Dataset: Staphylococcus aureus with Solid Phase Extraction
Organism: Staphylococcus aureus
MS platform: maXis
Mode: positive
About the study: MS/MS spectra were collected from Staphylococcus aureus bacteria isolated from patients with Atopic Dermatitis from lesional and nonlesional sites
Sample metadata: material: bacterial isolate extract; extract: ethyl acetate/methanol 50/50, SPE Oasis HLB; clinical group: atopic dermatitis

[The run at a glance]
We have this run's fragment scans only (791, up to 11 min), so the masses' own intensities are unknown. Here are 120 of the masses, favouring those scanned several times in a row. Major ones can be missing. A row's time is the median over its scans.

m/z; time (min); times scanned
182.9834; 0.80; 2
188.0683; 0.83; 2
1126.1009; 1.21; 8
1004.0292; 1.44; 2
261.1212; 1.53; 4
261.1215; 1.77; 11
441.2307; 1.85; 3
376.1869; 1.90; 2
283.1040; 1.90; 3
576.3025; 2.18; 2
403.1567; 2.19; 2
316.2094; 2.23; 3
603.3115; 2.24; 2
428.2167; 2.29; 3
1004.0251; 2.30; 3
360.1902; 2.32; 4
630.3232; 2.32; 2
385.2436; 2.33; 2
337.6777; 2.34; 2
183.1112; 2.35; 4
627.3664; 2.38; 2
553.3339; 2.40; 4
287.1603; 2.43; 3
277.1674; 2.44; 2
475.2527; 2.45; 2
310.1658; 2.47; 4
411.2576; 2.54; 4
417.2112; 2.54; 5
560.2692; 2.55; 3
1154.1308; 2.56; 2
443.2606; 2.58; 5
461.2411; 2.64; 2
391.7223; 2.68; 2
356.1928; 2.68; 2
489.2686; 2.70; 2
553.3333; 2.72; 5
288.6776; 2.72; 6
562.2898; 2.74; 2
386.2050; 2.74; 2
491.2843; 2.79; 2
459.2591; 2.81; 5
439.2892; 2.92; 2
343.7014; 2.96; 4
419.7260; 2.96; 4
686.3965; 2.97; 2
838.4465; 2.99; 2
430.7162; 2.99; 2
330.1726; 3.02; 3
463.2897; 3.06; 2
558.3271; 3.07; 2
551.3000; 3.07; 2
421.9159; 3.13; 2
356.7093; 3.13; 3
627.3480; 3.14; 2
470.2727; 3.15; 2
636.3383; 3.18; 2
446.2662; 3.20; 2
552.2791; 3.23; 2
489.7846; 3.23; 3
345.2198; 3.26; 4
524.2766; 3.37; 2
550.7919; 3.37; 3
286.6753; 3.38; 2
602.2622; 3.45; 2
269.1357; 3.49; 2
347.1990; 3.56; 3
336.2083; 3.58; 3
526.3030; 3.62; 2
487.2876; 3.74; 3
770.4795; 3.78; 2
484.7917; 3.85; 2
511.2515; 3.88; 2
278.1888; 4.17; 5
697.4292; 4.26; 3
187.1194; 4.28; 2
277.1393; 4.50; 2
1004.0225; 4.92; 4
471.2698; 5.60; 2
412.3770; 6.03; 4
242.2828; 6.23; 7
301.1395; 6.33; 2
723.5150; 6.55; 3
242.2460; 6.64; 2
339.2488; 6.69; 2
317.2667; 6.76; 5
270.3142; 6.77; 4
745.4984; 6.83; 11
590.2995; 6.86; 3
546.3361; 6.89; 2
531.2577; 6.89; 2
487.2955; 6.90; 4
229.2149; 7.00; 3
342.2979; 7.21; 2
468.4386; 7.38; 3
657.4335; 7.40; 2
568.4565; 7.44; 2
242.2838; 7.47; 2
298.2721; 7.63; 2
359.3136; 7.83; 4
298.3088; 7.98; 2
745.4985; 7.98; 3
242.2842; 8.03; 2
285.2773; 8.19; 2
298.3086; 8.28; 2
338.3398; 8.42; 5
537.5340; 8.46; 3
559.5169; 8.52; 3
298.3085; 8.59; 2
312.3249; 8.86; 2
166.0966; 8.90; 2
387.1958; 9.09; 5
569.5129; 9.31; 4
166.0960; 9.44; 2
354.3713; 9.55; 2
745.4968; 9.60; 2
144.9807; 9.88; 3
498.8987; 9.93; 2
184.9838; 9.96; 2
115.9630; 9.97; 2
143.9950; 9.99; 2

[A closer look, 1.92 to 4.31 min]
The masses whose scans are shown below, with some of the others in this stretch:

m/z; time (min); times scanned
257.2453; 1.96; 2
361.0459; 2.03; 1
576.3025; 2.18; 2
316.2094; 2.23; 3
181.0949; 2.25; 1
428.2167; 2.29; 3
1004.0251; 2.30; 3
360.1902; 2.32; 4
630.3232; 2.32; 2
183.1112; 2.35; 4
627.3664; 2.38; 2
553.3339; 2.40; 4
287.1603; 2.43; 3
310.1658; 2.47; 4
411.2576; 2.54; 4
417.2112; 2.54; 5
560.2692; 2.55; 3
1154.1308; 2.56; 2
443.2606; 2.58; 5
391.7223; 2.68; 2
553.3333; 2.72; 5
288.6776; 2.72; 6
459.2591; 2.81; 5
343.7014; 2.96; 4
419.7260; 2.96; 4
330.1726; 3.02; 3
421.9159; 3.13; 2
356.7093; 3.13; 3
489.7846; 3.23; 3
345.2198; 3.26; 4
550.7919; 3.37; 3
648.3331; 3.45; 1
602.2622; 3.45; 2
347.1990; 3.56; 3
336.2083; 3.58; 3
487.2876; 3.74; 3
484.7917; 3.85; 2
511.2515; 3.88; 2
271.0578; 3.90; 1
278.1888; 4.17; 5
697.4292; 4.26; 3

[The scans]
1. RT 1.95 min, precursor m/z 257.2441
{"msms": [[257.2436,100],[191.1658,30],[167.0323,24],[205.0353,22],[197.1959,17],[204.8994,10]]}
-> Tentative composition C16H33O2+. A better scan would help confirm this. Some main peaks are unassigned, so the spectrum may be mixed.

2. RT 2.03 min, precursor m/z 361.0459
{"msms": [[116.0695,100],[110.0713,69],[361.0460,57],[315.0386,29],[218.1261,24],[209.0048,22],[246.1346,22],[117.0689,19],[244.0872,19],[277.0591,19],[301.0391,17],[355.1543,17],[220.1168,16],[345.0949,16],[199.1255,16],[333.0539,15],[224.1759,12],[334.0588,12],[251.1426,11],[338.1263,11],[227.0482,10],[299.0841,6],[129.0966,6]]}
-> Precursor loses CH2O2 to 315.0386. By mass alone: 116.0695 C5H10NO2+. No formula scored well. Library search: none.

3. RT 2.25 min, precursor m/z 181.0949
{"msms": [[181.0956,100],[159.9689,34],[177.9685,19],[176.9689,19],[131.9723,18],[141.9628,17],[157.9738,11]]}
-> Tentative composition C9H13N2O2+. May be an in-source fragment. Some main peaks are unassigned, so the spectrum may be mixed.

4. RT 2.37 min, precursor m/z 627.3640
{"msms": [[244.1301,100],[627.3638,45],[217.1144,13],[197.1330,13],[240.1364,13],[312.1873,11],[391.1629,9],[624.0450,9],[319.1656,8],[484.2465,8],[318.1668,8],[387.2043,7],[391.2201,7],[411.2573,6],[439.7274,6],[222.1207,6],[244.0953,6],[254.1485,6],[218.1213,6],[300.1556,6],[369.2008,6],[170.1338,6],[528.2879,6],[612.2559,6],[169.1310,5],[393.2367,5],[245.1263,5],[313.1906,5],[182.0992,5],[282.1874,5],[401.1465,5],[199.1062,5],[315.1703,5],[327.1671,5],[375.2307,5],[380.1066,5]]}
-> Tentative composition C29H51N6O9+. A better scan would help confirm this. (p = 0.71).
Structure candidates for C29H50N6O9 [M+H]+, most likely first:
  12% CCC(C)C(NC(=O)C1CCCN1C(=O)C(N)C(C)C)C(=O)NC(C(=O)N1CCCC1C(=O)NC(C(=O)O)C(C)O)C(C)O
  88% none of these
Fragment ions:
  m/z 199.1062 C9H15N2O3+
  m/z 240.1364 C16H18NO+
  m/z 244.0953 C14H14NO3+
  m/z 254.1485 C12H20N3O3+
  m/z 282.1874 C12H28NO6+
  m/z 484.2465 C26H34N3O6+
  m/z 528.2879 C25H42N3O9+ (C4H9N3 lost)
  m/z 627.3638 precursor

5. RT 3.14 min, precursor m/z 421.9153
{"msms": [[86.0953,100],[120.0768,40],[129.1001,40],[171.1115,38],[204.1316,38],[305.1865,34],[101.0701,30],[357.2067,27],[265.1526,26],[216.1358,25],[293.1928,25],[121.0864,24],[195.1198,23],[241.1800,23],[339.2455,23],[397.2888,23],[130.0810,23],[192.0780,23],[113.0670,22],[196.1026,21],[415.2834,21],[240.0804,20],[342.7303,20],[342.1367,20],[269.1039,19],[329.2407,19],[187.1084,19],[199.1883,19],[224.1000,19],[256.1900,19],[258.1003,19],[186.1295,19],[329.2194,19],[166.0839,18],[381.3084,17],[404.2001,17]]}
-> By mass alone: 101.0701 C4H9N2O+, 86.0953 C5H12N+. No formula scored well. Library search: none.

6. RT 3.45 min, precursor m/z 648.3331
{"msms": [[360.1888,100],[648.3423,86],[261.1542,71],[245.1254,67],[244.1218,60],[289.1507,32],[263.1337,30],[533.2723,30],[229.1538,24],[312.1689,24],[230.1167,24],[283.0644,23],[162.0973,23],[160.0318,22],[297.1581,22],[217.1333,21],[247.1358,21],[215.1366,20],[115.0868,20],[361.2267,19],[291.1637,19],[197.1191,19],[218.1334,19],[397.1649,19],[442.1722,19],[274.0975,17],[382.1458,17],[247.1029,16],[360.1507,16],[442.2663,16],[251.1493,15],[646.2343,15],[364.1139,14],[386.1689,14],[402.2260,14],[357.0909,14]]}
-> Tentative composition C35H46N5O7+. A better scan would help confirm this. (p = 0.71).
Fragment ions:
  m/z 115.0868 C5H11N2O+
  m/z 217.1333 C13H17N2O+
  m/z 229.1538 C11H21N2O3+
  m/z 230.1167 C14H16NO2+
  m/z 244.1218 C5H18N5O6+
  m/z 247.1029 C8H15N4O5+
  m/z 261.1542 C10H21N4O4+
  m/z 263.1337 C9H19N4O5+
  m/z 274.0975 C17H12N3O+
  m/z 283.0644 C10H11N4O6+
  m/z 291.1637 C11H23N4O5+
  m/z 297.1581 C18H21N2O2+
  m/z 361.2267 C24H29N2O+
  m/z 533.2723 C30H37N4O5+
  m/z 648.3423 precursor

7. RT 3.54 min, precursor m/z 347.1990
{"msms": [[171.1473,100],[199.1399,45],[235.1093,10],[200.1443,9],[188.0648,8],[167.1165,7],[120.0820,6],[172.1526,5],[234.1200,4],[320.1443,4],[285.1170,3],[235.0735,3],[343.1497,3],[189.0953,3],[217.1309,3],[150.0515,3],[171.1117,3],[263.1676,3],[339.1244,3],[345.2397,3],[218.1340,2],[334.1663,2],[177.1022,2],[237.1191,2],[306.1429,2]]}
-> Formula candidates: C16H31N2O4S+, score 0.12. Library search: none.

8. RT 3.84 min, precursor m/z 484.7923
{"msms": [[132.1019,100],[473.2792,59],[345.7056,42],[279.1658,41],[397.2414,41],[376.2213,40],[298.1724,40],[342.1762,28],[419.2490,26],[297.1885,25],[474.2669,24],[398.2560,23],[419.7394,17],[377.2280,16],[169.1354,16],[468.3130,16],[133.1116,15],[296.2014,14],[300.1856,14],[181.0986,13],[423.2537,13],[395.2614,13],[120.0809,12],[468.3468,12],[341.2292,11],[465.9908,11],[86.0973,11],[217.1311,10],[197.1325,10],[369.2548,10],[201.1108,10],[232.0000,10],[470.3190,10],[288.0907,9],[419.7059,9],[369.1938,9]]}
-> By mass alone: 120.0809 C8H10N+, 86.0973 C5H12N+. No formula scored well. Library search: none.

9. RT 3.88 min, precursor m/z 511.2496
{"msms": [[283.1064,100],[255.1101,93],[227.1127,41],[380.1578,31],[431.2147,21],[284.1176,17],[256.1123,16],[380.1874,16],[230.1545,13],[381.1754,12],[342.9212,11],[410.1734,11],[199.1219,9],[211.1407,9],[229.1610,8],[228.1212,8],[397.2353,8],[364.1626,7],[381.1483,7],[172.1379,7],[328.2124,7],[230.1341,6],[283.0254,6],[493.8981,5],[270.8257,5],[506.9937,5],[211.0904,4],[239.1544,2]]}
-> Likely formula C27H34N4O6 ([M+H]+, ion C27H35N4O6+). A better scan would help confirm this. (p = 0.89).
Fragment ions:
  m/z 199.1219 C13H15N2+
  m/z 211.0904 C6H15N2O6+
  m/z 211.1407 C6H19N4O4+
  m/z 227.1127 C9H15N4O3+
  m/z 228.1212 C11H18NO4+
  m/z 230.1545 C15H20NO+
  m/z 283.1064 C16H15N2O3+
  m/z 328.2124 C17H30NO5+
  m/z 364.1626 C21H22N3O3+
  m/z 380.1578 C21H22N3O4+
  m/z 431.2147 C23H31N2O6+ (C4H4N2 lost)

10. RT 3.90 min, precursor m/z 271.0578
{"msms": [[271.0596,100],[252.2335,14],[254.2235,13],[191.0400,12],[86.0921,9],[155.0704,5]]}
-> Tentative composition C15H11O5+. A better scan would help confirm this.

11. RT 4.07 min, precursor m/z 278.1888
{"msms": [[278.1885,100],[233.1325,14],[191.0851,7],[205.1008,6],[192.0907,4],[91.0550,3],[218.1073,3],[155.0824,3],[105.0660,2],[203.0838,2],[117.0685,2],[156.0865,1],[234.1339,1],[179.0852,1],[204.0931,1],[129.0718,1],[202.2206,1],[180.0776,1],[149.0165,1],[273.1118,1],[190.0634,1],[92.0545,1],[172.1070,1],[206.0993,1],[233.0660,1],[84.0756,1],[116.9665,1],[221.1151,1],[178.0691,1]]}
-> Composition C20H24N+; not identified further. (p = 1.00). Likely class: Dibenzocycloheptenes.
Fragment ions:
  m/z 91.0550 C7H7+
  m/z 117.0685 C9H9+
  m/z 179.0852 C14H11+ (C6H13N lost)
  m/z 191.0851 C15H11+ (C5H13N lost)
  m/z 205.1008 C16H13+ (C4H11N lost)
  m/z 233.1325 C18H17+ (C2H7N lost)
  m/z 278.1885 precursor

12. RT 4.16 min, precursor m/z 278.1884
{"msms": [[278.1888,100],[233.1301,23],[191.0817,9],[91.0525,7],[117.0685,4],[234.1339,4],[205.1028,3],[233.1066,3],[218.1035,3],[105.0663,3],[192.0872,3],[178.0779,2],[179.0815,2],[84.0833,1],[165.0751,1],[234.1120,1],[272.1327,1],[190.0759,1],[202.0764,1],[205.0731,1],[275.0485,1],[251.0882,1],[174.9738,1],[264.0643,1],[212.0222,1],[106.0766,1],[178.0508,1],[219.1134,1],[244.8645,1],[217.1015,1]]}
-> Composition C20H24N+; not identified further. A better scan would help confirm this. (p = 0.96).
Fragment ions:
  m/z 91.0525 C7H7+
  m/z 117.0685 C9H9+
  m/z 233.1301 C18H17+ (C2H7N lost)
  m/z 278.1888 precursor

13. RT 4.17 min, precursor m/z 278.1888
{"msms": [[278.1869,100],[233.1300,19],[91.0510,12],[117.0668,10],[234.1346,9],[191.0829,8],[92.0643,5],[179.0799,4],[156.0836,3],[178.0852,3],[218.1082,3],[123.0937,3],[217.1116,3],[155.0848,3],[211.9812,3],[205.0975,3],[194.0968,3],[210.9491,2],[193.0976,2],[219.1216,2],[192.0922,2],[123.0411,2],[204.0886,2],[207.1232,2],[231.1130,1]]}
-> Composition C20H24N+; not identified further. A better scan would help confirm this.

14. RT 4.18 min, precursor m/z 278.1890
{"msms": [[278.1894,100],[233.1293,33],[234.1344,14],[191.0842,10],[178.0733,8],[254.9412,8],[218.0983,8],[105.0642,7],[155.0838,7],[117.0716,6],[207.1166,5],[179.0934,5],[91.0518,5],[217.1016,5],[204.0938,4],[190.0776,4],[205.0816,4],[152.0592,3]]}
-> Composition C20H24N+; not identified further. A better scan would help confirm this.

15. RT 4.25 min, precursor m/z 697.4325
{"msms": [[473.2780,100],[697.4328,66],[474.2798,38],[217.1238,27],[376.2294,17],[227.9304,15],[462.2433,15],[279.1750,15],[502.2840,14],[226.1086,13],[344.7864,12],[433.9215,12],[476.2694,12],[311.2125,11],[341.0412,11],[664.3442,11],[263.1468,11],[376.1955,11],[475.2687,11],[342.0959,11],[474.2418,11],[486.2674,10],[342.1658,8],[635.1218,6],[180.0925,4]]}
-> Likely formula C37H56N6O7 ([M+H]+, ion C37H57N6O7+). A better scan would help confirm this. (p = 0.76).
Fragment ions:
  m/z 217.1238 C14H17O2+
  m/z 311.2125 C20H27N2O+
  m/z 376.1955 C18H26N5O4+
  m/z 474.2418 C26H36NO7+
  m/z 486.2674 C25H36N5O5+
  m/z 697.4328 precursor

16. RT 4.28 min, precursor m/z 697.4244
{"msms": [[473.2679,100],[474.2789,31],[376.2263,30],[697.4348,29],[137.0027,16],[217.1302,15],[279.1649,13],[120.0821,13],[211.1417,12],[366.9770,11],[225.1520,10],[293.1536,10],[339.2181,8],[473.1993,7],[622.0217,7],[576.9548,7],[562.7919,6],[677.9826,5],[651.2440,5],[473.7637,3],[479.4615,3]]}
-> Likely formula C37H56N6O7 ([M+H]+, ion C37H57N6O7+). (p = 0.88). Likely class: Polypeptides. A better scan would help confirm this.
Fragment ions:
  m/z 120.0821 C8H10N+
  m/z 279.1649 C10H23N4O5+
  m/z 376.2263 C25H30NO2+
  m/z 473.1993 C23H29N4O7+

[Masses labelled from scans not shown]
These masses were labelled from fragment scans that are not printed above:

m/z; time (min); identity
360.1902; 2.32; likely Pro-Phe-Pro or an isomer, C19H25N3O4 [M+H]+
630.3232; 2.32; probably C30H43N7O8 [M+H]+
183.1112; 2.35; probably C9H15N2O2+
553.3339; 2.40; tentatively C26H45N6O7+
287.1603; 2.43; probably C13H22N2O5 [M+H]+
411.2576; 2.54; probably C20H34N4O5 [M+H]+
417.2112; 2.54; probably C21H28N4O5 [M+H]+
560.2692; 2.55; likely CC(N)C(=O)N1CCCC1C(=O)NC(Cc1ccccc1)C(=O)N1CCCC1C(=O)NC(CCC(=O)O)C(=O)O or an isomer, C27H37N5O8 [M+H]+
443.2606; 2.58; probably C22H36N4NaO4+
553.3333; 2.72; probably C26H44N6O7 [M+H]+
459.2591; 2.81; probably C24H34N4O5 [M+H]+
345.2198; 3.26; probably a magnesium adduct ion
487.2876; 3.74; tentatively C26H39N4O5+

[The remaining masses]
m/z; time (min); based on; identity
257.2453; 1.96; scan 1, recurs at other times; tentatively C16H33O2+ (the spectrum may be mixed) (perhaps background, or a peak's tail)
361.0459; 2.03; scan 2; unknown
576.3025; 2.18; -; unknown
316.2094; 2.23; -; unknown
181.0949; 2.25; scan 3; tentatively C9H13N2O2+ (the spectrum may be mixed)
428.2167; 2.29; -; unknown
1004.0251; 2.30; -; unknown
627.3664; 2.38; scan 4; tentatively C29H51N6O9+
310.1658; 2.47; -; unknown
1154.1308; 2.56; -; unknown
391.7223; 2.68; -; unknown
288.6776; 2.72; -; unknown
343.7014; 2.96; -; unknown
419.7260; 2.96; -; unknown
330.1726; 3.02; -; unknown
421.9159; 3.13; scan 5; unknown
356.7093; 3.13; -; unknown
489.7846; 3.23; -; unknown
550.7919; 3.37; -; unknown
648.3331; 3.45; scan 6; tentatively C35H46N5O7+
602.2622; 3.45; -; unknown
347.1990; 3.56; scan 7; unknown
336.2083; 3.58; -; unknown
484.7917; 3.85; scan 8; unknown
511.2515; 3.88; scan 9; probably C27H34N4O6 [M+H]+
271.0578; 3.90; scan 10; tentatively C15H11O5+
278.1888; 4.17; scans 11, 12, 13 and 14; C20H24N+
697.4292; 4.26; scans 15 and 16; probably C37H56N6O7 [M+H]+